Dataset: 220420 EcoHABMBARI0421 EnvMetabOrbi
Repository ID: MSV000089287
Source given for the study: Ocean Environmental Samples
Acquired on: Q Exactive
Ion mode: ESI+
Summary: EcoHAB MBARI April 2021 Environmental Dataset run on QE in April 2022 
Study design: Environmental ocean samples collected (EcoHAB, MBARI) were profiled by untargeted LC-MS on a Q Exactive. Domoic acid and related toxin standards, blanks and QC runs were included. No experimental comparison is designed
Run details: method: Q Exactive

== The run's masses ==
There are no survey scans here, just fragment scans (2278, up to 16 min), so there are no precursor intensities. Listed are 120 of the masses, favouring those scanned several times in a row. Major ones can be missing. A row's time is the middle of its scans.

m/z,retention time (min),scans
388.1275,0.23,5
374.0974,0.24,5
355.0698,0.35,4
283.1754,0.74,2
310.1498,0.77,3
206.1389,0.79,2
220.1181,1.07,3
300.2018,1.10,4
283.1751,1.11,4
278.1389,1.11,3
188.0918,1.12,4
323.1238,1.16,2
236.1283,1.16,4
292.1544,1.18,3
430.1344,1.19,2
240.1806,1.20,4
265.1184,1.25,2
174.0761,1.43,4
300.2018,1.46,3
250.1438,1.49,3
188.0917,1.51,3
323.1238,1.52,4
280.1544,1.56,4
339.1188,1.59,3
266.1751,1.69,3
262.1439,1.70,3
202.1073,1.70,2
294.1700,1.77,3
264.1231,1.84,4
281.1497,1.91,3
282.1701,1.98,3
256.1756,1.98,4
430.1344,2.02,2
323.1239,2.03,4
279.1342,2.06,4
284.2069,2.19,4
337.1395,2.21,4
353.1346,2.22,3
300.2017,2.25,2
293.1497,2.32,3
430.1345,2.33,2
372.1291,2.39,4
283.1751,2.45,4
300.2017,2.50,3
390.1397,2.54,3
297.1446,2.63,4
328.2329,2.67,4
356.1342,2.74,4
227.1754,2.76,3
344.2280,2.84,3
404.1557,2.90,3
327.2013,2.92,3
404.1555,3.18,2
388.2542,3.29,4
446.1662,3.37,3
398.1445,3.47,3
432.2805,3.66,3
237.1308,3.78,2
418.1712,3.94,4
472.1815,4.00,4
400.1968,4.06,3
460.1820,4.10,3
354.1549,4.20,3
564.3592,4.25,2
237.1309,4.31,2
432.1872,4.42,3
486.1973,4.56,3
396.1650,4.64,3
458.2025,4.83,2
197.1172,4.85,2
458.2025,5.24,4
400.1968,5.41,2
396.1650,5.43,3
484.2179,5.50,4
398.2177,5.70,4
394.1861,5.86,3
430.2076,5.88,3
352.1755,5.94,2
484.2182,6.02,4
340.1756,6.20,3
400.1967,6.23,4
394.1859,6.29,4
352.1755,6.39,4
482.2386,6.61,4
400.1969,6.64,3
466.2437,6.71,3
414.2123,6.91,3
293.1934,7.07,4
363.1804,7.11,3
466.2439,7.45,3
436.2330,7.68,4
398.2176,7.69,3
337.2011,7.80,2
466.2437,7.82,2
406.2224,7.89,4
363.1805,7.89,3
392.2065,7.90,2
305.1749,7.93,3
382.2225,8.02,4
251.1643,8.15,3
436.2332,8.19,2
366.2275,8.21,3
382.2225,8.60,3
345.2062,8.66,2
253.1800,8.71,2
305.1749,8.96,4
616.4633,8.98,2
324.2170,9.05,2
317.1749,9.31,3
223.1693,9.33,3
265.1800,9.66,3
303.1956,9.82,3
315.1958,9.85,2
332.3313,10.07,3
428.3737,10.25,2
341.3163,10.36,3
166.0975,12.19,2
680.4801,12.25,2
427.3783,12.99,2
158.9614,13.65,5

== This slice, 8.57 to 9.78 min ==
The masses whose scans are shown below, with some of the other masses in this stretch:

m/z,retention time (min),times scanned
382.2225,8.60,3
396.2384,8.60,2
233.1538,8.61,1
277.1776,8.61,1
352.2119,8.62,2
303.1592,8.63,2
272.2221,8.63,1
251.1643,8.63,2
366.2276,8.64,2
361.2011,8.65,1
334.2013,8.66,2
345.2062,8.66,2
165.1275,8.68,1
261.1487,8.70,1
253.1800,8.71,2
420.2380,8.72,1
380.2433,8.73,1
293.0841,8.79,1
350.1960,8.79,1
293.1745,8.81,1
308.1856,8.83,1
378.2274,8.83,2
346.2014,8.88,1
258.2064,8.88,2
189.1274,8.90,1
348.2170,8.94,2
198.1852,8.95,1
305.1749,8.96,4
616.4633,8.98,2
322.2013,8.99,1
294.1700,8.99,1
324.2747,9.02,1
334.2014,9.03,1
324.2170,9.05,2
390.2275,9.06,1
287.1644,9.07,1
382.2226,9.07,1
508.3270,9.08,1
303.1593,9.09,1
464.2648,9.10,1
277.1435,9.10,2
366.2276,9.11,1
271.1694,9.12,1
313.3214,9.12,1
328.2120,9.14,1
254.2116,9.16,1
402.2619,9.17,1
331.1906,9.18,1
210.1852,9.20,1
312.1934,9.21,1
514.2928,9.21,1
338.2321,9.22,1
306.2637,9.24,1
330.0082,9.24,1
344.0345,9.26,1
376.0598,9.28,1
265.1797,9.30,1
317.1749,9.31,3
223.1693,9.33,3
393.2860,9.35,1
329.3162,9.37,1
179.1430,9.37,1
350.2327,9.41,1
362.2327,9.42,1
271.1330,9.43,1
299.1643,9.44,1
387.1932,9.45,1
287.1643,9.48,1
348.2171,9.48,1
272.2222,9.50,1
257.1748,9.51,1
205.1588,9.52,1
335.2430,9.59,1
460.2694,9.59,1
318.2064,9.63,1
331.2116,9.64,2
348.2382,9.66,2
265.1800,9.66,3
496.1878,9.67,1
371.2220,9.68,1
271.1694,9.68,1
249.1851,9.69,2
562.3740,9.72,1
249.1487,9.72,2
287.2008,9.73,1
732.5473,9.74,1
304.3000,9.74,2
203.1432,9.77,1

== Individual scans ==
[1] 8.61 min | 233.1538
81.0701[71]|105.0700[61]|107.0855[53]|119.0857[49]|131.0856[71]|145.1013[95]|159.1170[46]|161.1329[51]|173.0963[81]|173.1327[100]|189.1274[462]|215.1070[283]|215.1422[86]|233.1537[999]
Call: Ion formula C15H21O2+; adduct and structure open. Estimated probability 1.00.
Peaks:
  81.0701: C6H9+
  105.0700: C8H9+
  107.0855: C8H11+
  119.0857: C9H11+
  131.0856: C10H11+
  145.1013: C11H13+ (loss of C4H8O2)
  159.1170: C12H15+ (loss of C3H6O2)
  161.1329: C12H17+ (loss of C3H4O2)
  173.0963: C12H13O+ (loss of C3H8O)
  173.1327: C13H17+ (loss of C2H4O2)
  189.1274: C13H17O+ (loss of C2H4O)
  233.1537: C15H21O2+ precursor

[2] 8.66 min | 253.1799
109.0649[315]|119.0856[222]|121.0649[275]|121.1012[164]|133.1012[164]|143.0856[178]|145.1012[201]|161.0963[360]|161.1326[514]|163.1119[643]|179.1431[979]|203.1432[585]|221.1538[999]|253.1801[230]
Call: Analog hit: Eremofortin B | CC(C)=C1CC2(C)C(=CC1=O)C1OC1C(O)C2C | [M+H]+ | delta +4.0313 | +H4. Likely C15H24O3, observed as [M+H]+. The scaffold is a hypothesis.
Peaks:
  109.0649: C7H9O+
  119.0856: C9H11+
  121.0649: C8H9O+
  121.1012: C9H13+
  133.1012: C10H13+
  161.1326: C12H17+ (loss of C3H8O3)
  163.1119: C11H15O+ (loss of C4H10O2)
  179.1431: C12H19O+ (loss of C3H6O2)
  203.1432: C14H19O+
  221.1538: C14H21O2+ (loss of CH4O)
  253.1801: C15H25O3+ precursor

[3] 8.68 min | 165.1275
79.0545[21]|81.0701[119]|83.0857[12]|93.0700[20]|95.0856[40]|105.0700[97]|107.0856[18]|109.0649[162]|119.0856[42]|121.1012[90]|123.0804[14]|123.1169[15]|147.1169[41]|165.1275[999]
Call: Ion formula C11H17O+; adduct and structure open. Estimated probability 1.00.
Peaks:
  79.0545: C6H7+ (loss of C5H10O)
  81.0701: C6H9+ (loss of C5H8O)
  83.0857: C6H11+ (loss of C5H6O)
  93.0700: C7H9+ (loss of C4H8O)
  95.0856: C7H11+ (loss of C4H6O)
  105.0700: C8H9+ (loss of C3H8O)
  107.0856: C8H11+ (loss of C3H6O)
  109.0649: C7H9O+ (loss of C4H8)
  119.0856: C9H11+ (loss of C2H6O)
  121.1012: C9H13+ (loss of C2H4O)
  123.0804: C8H11O+ (loss of C3H6)
  123.1169: C9H15+ (loss of C2H2O)
  147.1169: C11H15+ (loss of H2O)
  165.1275: C11H17O+ precursor

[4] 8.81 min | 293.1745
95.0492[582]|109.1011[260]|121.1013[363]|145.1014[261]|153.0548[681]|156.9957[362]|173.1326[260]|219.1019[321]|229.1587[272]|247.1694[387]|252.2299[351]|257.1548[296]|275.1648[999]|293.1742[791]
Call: Ion formula C17H25O4+; adduct and structure open. Estimated probability 1.00.
Peaks:
  95.0492: C6H7O+
  109.1011: C8H13+
  121.1013: C9H13+
  145.1014: C11H13+
  153.0548: C8H9O3+
  173.1326: C13H17+
  219.1019: C13H15O3+ (loss of C4H10O)
  229.1587: C16H21O+ (loss of CH2O2 + H2O)
  247.1694: C16H23O2+ (loss of CH2O2)
  257.1548: C17H21O2+ (loss of 2 H2O)
  275.1648: C17H23O3+ (loss of H2O)
  293.1742: C17H25O4+ precursor

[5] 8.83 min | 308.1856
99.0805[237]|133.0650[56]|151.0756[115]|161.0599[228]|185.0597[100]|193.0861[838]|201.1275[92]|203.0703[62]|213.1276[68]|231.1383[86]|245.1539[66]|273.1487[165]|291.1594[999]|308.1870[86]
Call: Likely formula C17H22O4 ([M+NH4]+, ion C17H26NO4+). Estimated probability 0.99.
Peaks:
  99.0805: C6H11O+
  133.0650: C9H9O+
  151.0756: C9H11O2+
  161.0599: C10H9O2+
  193.0861: C11H13O3+
  201.1275: C14H17O+
  213.1276: C15H17O+
  231.1383: C15H19O2+ (loss of C2H7NO2)
  245.1539: C16H21O2+ (loss of CH5NO2)
  273.1487: C17H21O3+ (loss of H2O + NH3)
  291.1594: C17H23O4+ (loss of NH3)
  308.1870: C17H26NO4+ precursor

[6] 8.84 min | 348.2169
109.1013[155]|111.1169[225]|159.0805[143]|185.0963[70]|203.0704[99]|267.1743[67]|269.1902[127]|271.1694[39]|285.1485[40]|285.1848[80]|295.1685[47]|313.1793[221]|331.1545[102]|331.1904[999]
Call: Likely formula C20H26O4 ([M+NH4]+, ion C20H30NO4+). Estimated probability 0.99.
Peaks:
  109.1013: C8H13+
  111.1169: C8H15+
  159.0805: C11H11O+
  185.0963: C13H13O+
  203.0704: C12H11O3+
  267.1743: C19H23O+
  269.1902: C19H25O+ (loss of CH5NO3)
  285.1848: C19H25O2+ (loss of CH5NO2)
  295.1685: C20H23O2+ (loss of 2 H2O + NH3)
  313.1793: C20H25O3+ (loss of H2O + NH3)
  331.1904: C20H27O4+ (loss of NH3)

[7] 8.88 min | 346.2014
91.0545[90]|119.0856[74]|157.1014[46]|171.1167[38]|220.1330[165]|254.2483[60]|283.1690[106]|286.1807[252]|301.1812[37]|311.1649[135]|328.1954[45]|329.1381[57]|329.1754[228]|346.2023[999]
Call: Ion formula C20H28NO4+; adduct and structure open. Estimated probability 1.00.
Peaks:
  91.0545: C7H7+
  119.0856: C9H11+
  157.1014: C12H13+
  171.1167: C13H15+
  220.1330: C13H18NO2+
  283.1690: C19H23O2+ (loss of CH5NO2)
  286.1807: C18H24NO2+ (loss of C2H4O2)
  311.1649: C20H23O3+ (loss of H2O + NH3)
  329.1754: C20H25O4+ (loss of NH3)
  346.2023: C20H28NO4+ precursor

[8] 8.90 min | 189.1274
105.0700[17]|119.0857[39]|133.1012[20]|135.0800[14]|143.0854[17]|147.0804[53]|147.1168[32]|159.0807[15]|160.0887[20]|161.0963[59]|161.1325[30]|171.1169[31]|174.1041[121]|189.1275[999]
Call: Ion formula C13H17O+; adduct and structure open. Estimated probability 1.00.
Peaks:
  105.0700: C8H9+ (loss of C5H8O)
  119.0857: C9H11+ (loss of C4H6O)
  133.1012: C10H13+ (loss of C3H4O)
  135.0800: C9H11O+ (loss of C4H6)
  143.0854: C11H11+ (loss of C2H6O)
  147.0804: C10H11O+ (loss of C3H6)
  147.1168: C11H15+ (loss of C2H2O)
  159.0807: C11H11O+ (loss of C2H6)
  160.0887: C11H12O+•
  161.0963: C11H13O+ (loss of C2H4)
  161.1325: C12H17+ (loss of CO)
  171.1169: C13H15+ (loss of H2O)
  174.1041: C12H14O+•
  189.1275: C13H17O+ precursor

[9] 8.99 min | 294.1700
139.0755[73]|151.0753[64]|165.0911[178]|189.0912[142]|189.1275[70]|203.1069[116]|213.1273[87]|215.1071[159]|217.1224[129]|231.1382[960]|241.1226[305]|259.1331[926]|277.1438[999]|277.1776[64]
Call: Likely formula C16H20O4 ([M+NH4]+, ion C16H24NO4+). Estimated probability 0.99.
Ranked candidates for C16H20O4 [M+NH4]+:
  CC1=C(C)C(=O)C(CCC2(C)CCC(=O)O2)=C(C)C1=O (0.24)
  CC(=CCC1=C(C)C(=O)C(C)=C(C)C1=O)CCC(=O)O (0.16)
  other (0.60)
Peaks:
  139.0755: C8H11O2+
  151.0753: C9H11O2+
  165.0911: C10H13O2+
  189.0912: C12H13O2+
  189.1275: C13H17O+
  203.1069: C13H15O2+ (loss of C3H9NO2)
  213.1273: C15H17O+
  215.1071: C14H15O2+
  217.1224: C14H17O2+ (loss of C2H7NO2)
  231.1382: C15H19O2+ (loss of CH5NO2)
  241.1226: C16H17O2+ (loss of 2 H2O + NH3)
  259.1331: C16H19O3+ (loss of H2O + NH3)
  277.1438: C16H21O4+ (loss of NH3)

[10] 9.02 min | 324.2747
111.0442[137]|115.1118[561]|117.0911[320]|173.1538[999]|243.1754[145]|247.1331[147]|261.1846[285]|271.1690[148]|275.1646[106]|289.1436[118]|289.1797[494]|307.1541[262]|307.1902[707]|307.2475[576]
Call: Likely formula C16H34O5 ([M+NH4]+, ion C16H38NO5+). Estimated probability 0.97. Class: Organooxygen compounds.
Ranked candidates for C16H34O5 [M+NH4]+:
  CCCCOCC(C)OCC(C)OCC(C)OCC(C)O (0.09)
  3-[3-[3-(3-butoxypropoxy)propoxy]propoxy]propan-1-ol, CCCCOCCCOCCCOCCCOCCCO (0.08)
  other (0.83)
Peaks:
  111.0442: C6H7O2+
  115.1118: C7H15O+
  117.0911: C6H13O2+
  173.1538: C10H21O2+
  307.2475: C16H35O5+ (loss of NH3)

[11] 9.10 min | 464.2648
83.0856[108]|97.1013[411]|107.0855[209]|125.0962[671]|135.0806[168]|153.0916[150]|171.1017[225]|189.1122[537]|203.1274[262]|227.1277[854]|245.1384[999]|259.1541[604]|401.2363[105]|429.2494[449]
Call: Ion formula C25H38NO7+; adduct and structure open. Estimated probability 0.96.
Peaks:
  83.0856: C6H11+
  97.1013: C7H13+
  107.0855: C8H11+
  125.0962: C8H13O+
  135.0806: C9H11O+
  153.0916: C9H13O2+
  171.1017: C9H15O3+
  189.1122: C9H17O4+
  203.1274: C10H19O4+
  227.1277: C12H19O4+
  245.1384: C12H21O5+
  259.1541: C13H23O5+

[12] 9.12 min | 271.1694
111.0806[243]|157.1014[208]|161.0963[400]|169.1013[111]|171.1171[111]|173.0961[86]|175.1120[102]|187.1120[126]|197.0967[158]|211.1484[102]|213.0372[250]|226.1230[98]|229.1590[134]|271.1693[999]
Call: Ion formula C18H23O2+; adduct and structure open. Estimated probability 0.99.
Peaks:
  111.0806: C7H11O+
  157.1014: C12H13+
  161.0963: C11H13O+
  169.1013: C13H13+
  171.1171: C13H15+
  173.0961: C12H13O+ (loss of C6H10O)
  175.1120: C12H15O+ (loss of C6H8O)
  187.1120: C13H15O+ (loss of C5H8O)
  197.0967: C14H13O+ (loss of C4H10O)
  211.1484: C16H19+ (loss of C2H4O2)
  229.1590: C16H21O+ (loss of C2H2O)
  271.1693: C18H23O2+ precursor

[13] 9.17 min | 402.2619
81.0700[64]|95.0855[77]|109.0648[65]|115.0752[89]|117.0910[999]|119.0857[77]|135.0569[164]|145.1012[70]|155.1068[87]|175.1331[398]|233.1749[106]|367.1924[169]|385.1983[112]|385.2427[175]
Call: Ion formula C22H37NNaO4+; adduct and structure open. Another ion of the same compound would help confirm this. Estimated probability 0.98.
Peaks:
  81.0700: C6H9+
  95.0855: C7H11+
  109.0648: C7H9O+
  115.0752: C6H11O2+
  117.0910: C6H13O2+
  119.0857: C9H11+
  145.1012: C11H13+
  155.1068: C9H15O2+
  175.1331: C9H19O3+
  233.1749: C12H25O4+

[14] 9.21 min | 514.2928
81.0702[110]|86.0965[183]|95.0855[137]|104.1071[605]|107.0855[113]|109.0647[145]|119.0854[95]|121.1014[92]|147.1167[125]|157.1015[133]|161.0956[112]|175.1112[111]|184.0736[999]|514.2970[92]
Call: Lipid: LPC 18:5 (C26H44NO7P, [M+H]+).
Peaks:
  81.0702: C6H9+
  86.0965: C5H12N+
  95.0855: C7H11+
  104.1071: C5H14NO+
  107.0855: C8H11+
  109.0647: C7H9O+
  119.0854: C9H11+
  121.1014: C9H13+
  147.1167: C11H15+
  157.1015: C12H13+
  161.0956: C11H13O+
  175.1112: C12H15O+
  184.0736: C5H15NO4P+
  514.2970: C26H45NO7P+ precursor

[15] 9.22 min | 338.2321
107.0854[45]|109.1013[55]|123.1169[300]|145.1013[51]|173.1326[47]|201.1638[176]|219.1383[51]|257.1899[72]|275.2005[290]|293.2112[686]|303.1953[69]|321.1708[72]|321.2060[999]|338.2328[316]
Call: Likely formula C19H28O4 ([M+NH4]+, ion C19H32NO4+). Estimated probability 0.98.
Peaks:
  107.0854: C8H11+
  109.1013: C8H13+
  123.1169: C9H15+
  145.1013: C11H13+
  173.1326: C13H17+
  201.1638: C15H21+
  219.1383: C14H19O2+
  257.1899: C18H25O+
  275.2005: C18H27O2+ (loss of CH5NO2)
  293.2112: C18H29O3+ (loss of CH3NO)
  303.1953: C19H27O3+ (loss of H2O + NH3)
  321.2060: C19H29O4+ (loss of NH3)
  338.2328: C19H32NO4+ precursor

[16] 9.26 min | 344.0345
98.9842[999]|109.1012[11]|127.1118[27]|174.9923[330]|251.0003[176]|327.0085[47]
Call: Likely formula C9H18Cl3O4P ([M+NH4]+, ion C9H22Cl3NO4P+). Estimated probability 0.97. Class: Organic phosphoric acids and derivatives.
Peaks:
  327.0085: C9H19Cl3O4P+ (loss of NH3)

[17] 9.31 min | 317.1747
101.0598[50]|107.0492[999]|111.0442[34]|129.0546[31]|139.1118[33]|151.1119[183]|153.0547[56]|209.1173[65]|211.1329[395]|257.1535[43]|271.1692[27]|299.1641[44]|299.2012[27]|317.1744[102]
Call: Likely formula C19H24O4 ([M+H]+, ion C19H25O4+). Estimated probability 0.72.
Peaks:
  101.0598: C5H9O2+
  107.0492: C7H7O+
  151.1119: C10H15O+
  153.0547: C8H9O3+
  209.1173: C12H17O3+
  211.1329: C12H19O3+
  257.1535: C17H21O2+ (loss of C2H4O2)
  299.1641: C19H23O3+ (loss of H2O)
  317.1744: C19H25O4+ precursor

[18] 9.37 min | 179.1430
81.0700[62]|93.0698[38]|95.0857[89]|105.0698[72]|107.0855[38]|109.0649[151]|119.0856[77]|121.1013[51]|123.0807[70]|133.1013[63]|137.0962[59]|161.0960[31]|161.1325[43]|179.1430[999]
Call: Ion formula C12H19O+; adduct and structure open. Estimated probability 1.00.
Peaks:
  81.0700: C6H9+ (loss of C6H10O)
  93.0698: C7H9+ (loss of C5H10O)
  95.0857: C7H11+ (loss of C5H8O)
  105.0698: C8H9+ (loss of C4H10O)
  107.0855: C8H11+ (loss of C4H8O)
  109.0649: C7H9O+ (loss of C5H10)
  119.0856: C9H11+ (loss of C3H8O)
  121.1013: C9H13+ (loss of C3H6O)
  123.0807: C8H11O+ (loss of C4H8)
  133.1013: C10H13+ (loss of C2H6O)
  137.0962: C9H13O+ (loss of C3H6)
  161.1325: C12H17+ (loss of H2O)
  179.1430: C12H19O+ precursor

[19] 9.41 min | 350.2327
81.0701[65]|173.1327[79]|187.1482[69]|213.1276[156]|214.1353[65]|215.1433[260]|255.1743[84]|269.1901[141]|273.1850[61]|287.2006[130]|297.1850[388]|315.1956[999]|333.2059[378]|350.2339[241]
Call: Likely formula C20H28O4 ([M+NH4]+, ion C20H32NO4+). Estimated probability 0.99.
Peaks:
  81.0701: C6H9+
  173.1327: C13H17+
  187.1482: C14H19+
  215.1433: C15H19O+
  255.1743: C18H23O+
  269.1901: C19H25O+
  273.1850: C18H25O2+ (loss of C2H7NO2)
  287.2006: C19H27O2+ (loss of CH5NO2)
  297.1850: C20H25O2+ (loss of 2 H2O + NH3)
  315.1956: C20H27O3+ (loss of H2O + NH3)
  333.2059: C20H29O4+ (loss of NH3)
  350.2339: C20H32NO4+ precursor

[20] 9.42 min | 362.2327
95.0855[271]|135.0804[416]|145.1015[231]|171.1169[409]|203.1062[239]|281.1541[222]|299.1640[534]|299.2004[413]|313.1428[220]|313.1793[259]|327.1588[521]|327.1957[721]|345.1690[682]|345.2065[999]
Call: Likely formula C21H28O4 ([M+NH4]+, ion C21H32NO4+). Estimated probability 0.97.
Peaks:
  95.0855: C7H11+
  135.0804: C9H11O+
  145.1015: C11H13+
  171.1169: C13H15+
  203.1062: C13H15O2+
  281.1541: C19H21O2+
  299.1640: C19H23O3+
  299.2004: C20H27O2+ (loss of CH5NO2)
  313.1793: C20H25O3+
  327.1957: C21H27O3+ (loss of H2O + NH3)
  345.2065: C21H29O4+ (loss of NH3)

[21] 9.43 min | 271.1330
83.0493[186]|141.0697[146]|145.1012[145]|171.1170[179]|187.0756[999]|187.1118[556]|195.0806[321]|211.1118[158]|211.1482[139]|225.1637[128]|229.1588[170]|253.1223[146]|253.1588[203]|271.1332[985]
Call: Ion formula C17H19O3+; adduct and structure open. Estimated probability 1.00.
Peaks:
  83.0493: C5H7O+
  141.0697: C11H9+
  145.1012: C11H13+
  171.1170: C13H15+
  187.0756: C12H11O2+ (loss of C5H8O)
  187.1118: C13H15O+ (loss of C4H4O2)
  195.0806: C14H11O+ (loss of C3H8O2)
  211.1118: C15H15O+ (loss of C2H4O2)
  253.1223: C17H17O2+ (loss of H2O)
  271.1332: C17H19O3+ precursor

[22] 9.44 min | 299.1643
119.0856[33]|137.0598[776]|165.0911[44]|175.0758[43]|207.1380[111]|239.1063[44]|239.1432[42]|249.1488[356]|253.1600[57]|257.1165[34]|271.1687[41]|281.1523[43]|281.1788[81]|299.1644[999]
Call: Ion formula C19H23O3+; adduct and structure open. Estimated probability 1.00.
Peaks:
  119.0856: C9H11+
  137.0598: C8H9O2+
  165.0911: C10H13O2+
  175.0758: C11H11O2+
  207.1380: C13H19O2+ (loss of C6H4O)
  239.1063: C16H15O2+ (loss of C3H8O)
  239.1432: C17H19O+ (loss of C2H4O2)
  249.1488: C15H21O3+ (loss of C4H2)
  257.1165: C16H17O3+ (loss of C3H6)
  271.1687: C18H23O2+ (loss of CO)
  299.1644: C19H23O3+ precursor

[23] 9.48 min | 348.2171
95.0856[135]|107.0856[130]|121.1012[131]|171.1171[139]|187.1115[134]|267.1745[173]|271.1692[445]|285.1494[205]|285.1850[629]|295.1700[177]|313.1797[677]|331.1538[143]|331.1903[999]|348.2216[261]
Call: Ion formula C20H30NO4+; adduct and structure open. Estimated probability 1.00.
Peaks:
  95.0856: C7H11+
  107.0856: C8H11+
  121.1012: C9H13+
  171.1171: C13H15+
  187.1115: C13H15O+
  267.1745: C19H23O+
  271.1692: C18H23O2+ (loss of C2H7NO2)
  285.1494: C18H21O3+
  285.1850: C19H25O2+ (loss of CH5NO2)
  295.1700: C20H23O2+ (loss of 2 H2O + NH3)
  313.1797: C20H25O3+ (loss of H2O + NH3)
  331.1903: C20H27O4+ (loss of NH3)

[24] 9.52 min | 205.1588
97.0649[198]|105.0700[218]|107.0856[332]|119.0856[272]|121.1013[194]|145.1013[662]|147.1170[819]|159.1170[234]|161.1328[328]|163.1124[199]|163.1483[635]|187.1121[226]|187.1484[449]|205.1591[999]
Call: Ion formula C14H21O+; adduct and structure open. Estimated probability 1.00.
Peaks:
  97.0649: C6H9O+
  105.0700: C8H9+
  107.0856: C8H11+ (loss of C6H10O)
  119.0856: C9H11+ (loss of C5H10O)
  121.1013: C9H13+ (loss of C5H8O)
  145.1013: C11H13+ (loss of C3H8O)
  147.1170: C11H15+ (loss of C3H6O)
  159.1170: C12H15+ (loss of C2H6O)
  161.1328: C12H17+ (loss of C2H4O)
  163.1124: C11H15O+ (loss of C3H6)
  163.1483: C12H19+ (loss of C2H2O)
  187.1484: C14H19+ (loss of H2O)
  205.1591: C14H21O+ precursor

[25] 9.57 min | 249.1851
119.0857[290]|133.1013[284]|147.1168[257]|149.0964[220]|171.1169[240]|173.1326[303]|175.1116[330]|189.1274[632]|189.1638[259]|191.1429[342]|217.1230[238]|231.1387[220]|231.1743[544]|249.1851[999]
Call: Ion formula C16H25O2+; adduct and structure open. Estimated probability 1.00.
Peaks:
  119.0857: C9H11+
  133.1013: C10H13+
  147.1168: C11H15+
  149.0964: C10H13O+
  171.1169: C13H15+
  173.1326: C13H17+ (loss of C3H8O2)
  175.1116: C12H15O+ (loss of C4H10O)
  189.1274: C13H17O+ (loss of C3H8O)
  189.1638: C14H21+ (loss of C2H4O2)
  191.1429: C13H19O+ (loss of C3H6O)
  231.1743: C16H23O+ (loss of H2O)
  249.1851: C16H25O2+ precursor

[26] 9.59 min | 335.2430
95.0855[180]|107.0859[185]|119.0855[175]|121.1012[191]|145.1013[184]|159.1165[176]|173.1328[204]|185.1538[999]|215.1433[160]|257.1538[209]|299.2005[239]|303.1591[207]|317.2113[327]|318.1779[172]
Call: Likely formula C17H34O6 ([M+H]+, ion C17H35O6+). Estimated probability 0.96. Class: Fatty Acyls.
Ranked candidates for C17H34O6 [M+H]+:
  2-[2-[2-(2-hydroxyethoxy)ethoxy]ethoxy]ethyl nonanoate, CCCCCCCCC(=O)OCCOCCOCCOCCO (0.16)
  other (0.84)
Peaks:
  95.0855: C7H11+
  107.0859: C8H11+
  119.0855: C9H11+
  121.1012: C9H13+
  145.1013: C11H13+
  159.1165: C12H15+
  173.1328: C13H17+
  185.1538: C11H21O2+

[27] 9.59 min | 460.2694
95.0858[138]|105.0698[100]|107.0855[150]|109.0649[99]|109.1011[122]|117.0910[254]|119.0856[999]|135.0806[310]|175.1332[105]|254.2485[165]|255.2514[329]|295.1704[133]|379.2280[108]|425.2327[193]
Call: Ion formula C26H38NO6+; adduct and structure open. Estimated probability 0.90.
Peaks:
  95.0858: C7H11+
  105.0698: C8H9+
  107.0855: C8H11+
  109.0649: C7H9O+
  109.1011: C8H13+
  117.0910: C6H13O2+
  119.0856: C9H11+
  135.0806: C9H11O+
  175.1332: C9H19O3+
  254.2485: C16H32NO+
  295.1704: C20H23O2+
  379.2280: C25H31O3+
  425.2327: C26H33O5+ (loss of H2O + NH3)

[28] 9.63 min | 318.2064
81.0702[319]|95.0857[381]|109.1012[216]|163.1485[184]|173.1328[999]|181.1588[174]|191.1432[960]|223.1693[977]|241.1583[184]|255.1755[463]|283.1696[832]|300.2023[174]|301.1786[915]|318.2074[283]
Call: Likely formula C19H24O3 ([M+NH4]+, ion C19H28NO3+). Estimated probability 0.95.
Peaks:
  81.0702: C6H9+
  95.0857: C7H11+
  109.1012: C8H13+
  163.1485: C12H19+
  173.1328: C13H17+
  181.1588: C12H21O+
  191.1432: C13H19O+
  223.1693: C14H23O2+ (loss of C5H5NO)
  241.1583: C17H21O+ (loss of C2H7NO2)
  255.1755: C18H23O+ (loss of CH5NO2)
  283.1696: C19H23O2+ (loss of H2O + NH3)
  318.2074: C19H28NO3+ precursor

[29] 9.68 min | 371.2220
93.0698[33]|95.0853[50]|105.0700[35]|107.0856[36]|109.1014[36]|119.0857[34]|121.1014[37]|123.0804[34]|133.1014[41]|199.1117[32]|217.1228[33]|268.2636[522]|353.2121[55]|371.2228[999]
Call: Ion formula C23H31O4+; adduct and structure open.

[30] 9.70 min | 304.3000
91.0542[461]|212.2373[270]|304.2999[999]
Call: Benzododecinium, CCCCCCCCCCCC[N+](C)(C)Cc1ccccc1 or a close isomer (C21H38N, [M]+). Estimated probability 0.97. Class: Benzene and substituted derivatives.
Peaks:
  91.0542: C7H7+
  212.2373: C14H30N+ (loss of C7H8)
  304.2999: C21H38N+ precursor

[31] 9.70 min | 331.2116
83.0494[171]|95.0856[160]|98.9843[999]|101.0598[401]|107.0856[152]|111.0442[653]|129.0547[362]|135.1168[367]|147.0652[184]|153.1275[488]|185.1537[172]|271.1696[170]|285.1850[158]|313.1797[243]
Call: Likely formula C17H30O6 ([M+H]+, ion C17H31O6+). Estimated probability 0.96. Class: Fatty Acyls.
Peaks:
  83.0494: C5H7O+
  95.0856: C7H11+
  101.0598: C5H9O2+
  107.0856: C8H11+
  111.0442: C6H7O2+
  129.0547: C6H9O3+
  135.1168: C10H15+
  147.0652: C6H11O4+
  153.1275: C10H17O+
  185.1537: C11H21O2+

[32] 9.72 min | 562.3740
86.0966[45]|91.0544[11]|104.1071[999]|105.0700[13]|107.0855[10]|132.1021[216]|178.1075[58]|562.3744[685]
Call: Tentative composition C32H52NO7+. Estimated probability 0.85. Class: Glycerolipids.
Peaks:
  86.0966: C5H12N+
  104.1071: C5H14NO+
  132.1021: C6H14NO2+
  178.1075: C7H16NO4+
  562.3744: C32H52NO7+ precursor

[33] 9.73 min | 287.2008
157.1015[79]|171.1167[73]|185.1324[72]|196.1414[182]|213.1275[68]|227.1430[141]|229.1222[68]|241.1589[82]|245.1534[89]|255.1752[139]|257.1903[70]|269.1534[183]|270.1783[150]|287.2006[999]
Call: Tentative composition C19H27O2+. Estimated probability 0.89.
Peaks:
  157.1015: C12H13+
  171.1167: C13H15+
  185.1324: C14H17+
  213.1275: C15H17O+ (loss of C4H10O)
  227.1430: C16H19O+ (loss of C3H8O)
  229.1222: C15H17O2+ (loss of C4H10)
  241.1589: C17H21O+ (loss of C2H6O)
  245.1534: C16H21O2+ (loss of C3H6)
  255.1752: C18H23O+ (loss of CH4O)
  257.1903: C18H25O+ (loss of CH2O)
  287.2006: C19H27O2+ precursor

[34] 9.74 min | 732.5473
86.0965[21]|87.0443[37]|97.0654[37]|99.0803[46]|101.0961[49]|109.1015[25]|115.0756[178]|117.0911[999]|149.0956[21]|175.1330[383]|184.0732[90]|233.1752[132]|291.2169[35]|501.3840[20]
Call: Likely PPG (12), CC(O)COC(C)COC(C)COC(C)COC(C)COC(C)COC(C)COC(C)COC(C)COC(C)COC(C)COC(C)CO (C36H74O13, [M+NH4]+). Estimated probability 0.88. Class: Organooxygen compounds.
Ranked candidates for C36H74O13 [M+NH4]+:
  PPG (12), CC(O)COC(C)COC(C)COC(C)COC(C)COC(C)COC(C)COC(C)COC(C)COC(C)COC(C)COC(C)CO (0.88)
  other (0.12)
Peaks:
  99.0803: C6H11O+
  101.0961: C6H13O+
  115.0756: C6H11O2+
  117.0911: C6H13O2+
  175.1330: C9H19O3+
  233.1752: C12H25O4+

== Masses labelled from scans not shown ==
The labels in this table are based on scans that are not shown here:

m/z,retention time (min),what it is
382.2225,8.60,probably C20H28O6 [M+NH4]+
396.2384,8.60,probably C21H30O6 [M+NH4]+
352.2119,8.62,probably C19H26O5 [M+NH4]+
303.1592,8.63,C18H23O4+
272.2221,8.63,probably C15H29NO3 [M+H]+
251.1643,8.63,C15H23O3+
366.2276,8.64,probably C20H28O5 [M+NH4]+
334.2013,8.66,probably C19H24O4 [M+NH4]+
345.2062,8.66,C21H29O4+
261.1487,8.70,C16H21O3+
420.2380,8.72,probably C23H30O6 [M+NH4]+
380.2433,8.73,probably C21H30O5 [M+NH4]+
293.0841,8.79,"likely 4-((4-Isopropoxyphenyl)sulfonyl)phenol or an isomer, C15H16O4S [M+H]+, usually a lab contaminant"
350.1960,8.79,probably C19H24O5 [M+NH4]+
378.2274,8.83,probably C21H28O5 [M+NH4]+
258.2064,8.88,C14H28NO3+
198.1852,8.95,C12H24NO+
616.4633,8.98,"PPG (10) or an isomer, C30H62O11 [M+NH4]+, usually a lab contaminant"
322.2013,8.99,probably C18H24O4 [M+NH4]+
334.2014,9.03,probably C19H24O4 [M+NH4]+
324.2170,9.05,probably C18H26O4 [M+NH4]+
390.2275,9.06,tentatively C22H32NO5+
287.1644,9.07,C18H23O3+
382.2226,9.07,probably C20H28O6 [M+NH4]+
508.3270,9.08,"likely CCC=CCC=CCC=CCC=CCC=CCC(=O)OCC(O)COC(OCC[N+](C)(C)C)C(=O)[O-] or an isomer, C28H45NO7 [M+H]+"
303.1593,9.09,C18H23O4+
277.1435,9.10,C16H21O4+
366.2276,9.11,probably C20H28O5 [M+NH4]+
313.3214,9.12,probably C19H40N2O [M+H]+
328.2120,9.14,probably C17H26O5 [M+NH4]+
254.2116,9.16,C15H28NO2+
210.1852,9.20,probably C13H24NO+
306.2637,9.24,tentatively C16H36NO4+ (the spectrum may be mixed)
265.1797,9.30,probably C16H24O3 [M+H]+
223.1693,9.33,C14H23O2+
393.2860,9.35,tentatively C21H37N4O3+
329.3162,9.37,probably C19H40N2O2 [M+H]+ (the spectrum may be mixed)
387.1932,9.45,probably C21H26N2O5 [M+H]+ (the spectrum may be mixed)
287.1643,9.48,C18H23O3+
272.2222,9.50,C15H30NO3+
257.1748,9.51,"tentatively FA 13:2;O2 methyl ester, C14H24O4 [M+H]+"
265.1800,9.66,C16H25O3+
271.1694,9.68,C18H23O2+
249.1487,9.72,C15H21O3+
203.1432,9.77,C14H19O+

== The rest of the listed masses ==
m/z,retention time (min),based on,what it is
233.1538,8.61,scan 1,C15H21O2+
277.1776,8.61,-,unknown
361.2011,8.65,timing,probably [M+H-H2O]+ of the molecule that gives 396.2384 (C21H30O6)
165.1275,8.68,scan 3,C11H17O+
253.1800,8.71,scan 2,probably C15H24O3 [M+H]+
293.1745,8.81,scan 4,C17H25O4+
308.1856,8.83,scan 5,probably C17H22O4 [M+NH4]+
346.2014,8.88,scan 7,C20H28NO4+
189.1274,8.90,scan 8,C13H17O+
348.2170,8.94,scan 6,probably C20H26O4 [M+NH4]+
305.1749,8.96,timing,probably [M+H]+ of the molecule that gives 322.2013 (C18H24O4)
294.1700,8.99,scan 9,probably C16H20O4 [M+NH4]+
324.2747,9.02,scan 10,probably C16H34O5 [M+NH4]+
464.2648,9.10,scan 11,C25H38NO7+
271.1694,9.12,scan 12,C18H23O2+
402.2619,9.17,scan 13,probably C22H37NNaO4+
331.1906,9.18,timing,probably [M+H-H2O]+ of the molecule that gives 366.2276 (C20H28O5)
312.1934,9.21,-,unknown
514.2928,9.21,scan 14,"LPC 18:5, C26H44NO7P [M+H]+"
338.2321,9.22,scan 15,probably C19H28O4 [M+NH4]+
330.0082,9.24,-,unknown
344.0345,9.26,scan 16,probably C9H18Cl3O4P [M+NH4]+
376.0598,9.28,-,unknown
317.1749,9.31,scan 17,probably C19H24O4 [M+H]+
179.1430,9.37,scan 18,C12H19O+
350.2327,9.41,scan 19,probably C20H28O4 [M+NH4]+
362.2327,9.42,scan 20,probably C21H28O4 [M+NH4]+
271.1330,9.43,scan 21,C17H19O3+
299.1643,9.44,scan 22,C19H23O3+
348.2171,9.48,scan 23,C20H30NO4+
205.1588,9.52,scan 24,C14H21O+
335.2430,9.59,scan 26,probably C17H34O6 [M+H]+
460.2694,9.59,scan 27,C26H38NO6+
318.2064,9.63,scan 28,probably C19H24O3 [M+NH4]+
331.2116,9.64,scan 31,probably C17H30O6 [M+H]+
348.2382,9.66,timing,probably [M+NH4]+ of the molecule that gives 331.2116 (C17H30O6)
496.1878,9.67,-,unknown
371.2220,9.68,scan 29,probably C23H31O4+
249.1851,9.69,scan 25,C16H25O2+
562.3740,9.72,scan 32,tentatively C32H52NO7+
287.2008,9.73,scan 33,tentatively C19H27O2+
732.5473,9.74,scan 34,"likely PPG (12), C36H74O13 [M+NH4]+, usually a lab contaminant"
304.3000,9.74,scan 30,"Benzododecinium or an isomer, C21H38N [M]+, usually a lab contaminant"

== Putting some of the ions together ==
- At 8.60 min, 2 masses probably come from one molecule, C21H30O6: 396.2384 [M+NH4]+ and 361.2011 [M+H-H2O]+.
- At 8.99 min, 2 masses probably come from one molecule, C18H24O4: 322.2013 [M+NH4]+ and 305.1749 [M+H]+.
- At 9.11 min, 2 masses probably come from one molecule, C20H28O5: 366.2276 [M+NH4]+ and 331.1906 [M+H-H2O]+.
- At 9.64 min, 2 masses probably come from one molecule, C17H30O6: 331.2116 [M+H]+ and 348.2382 [M+NH4]+.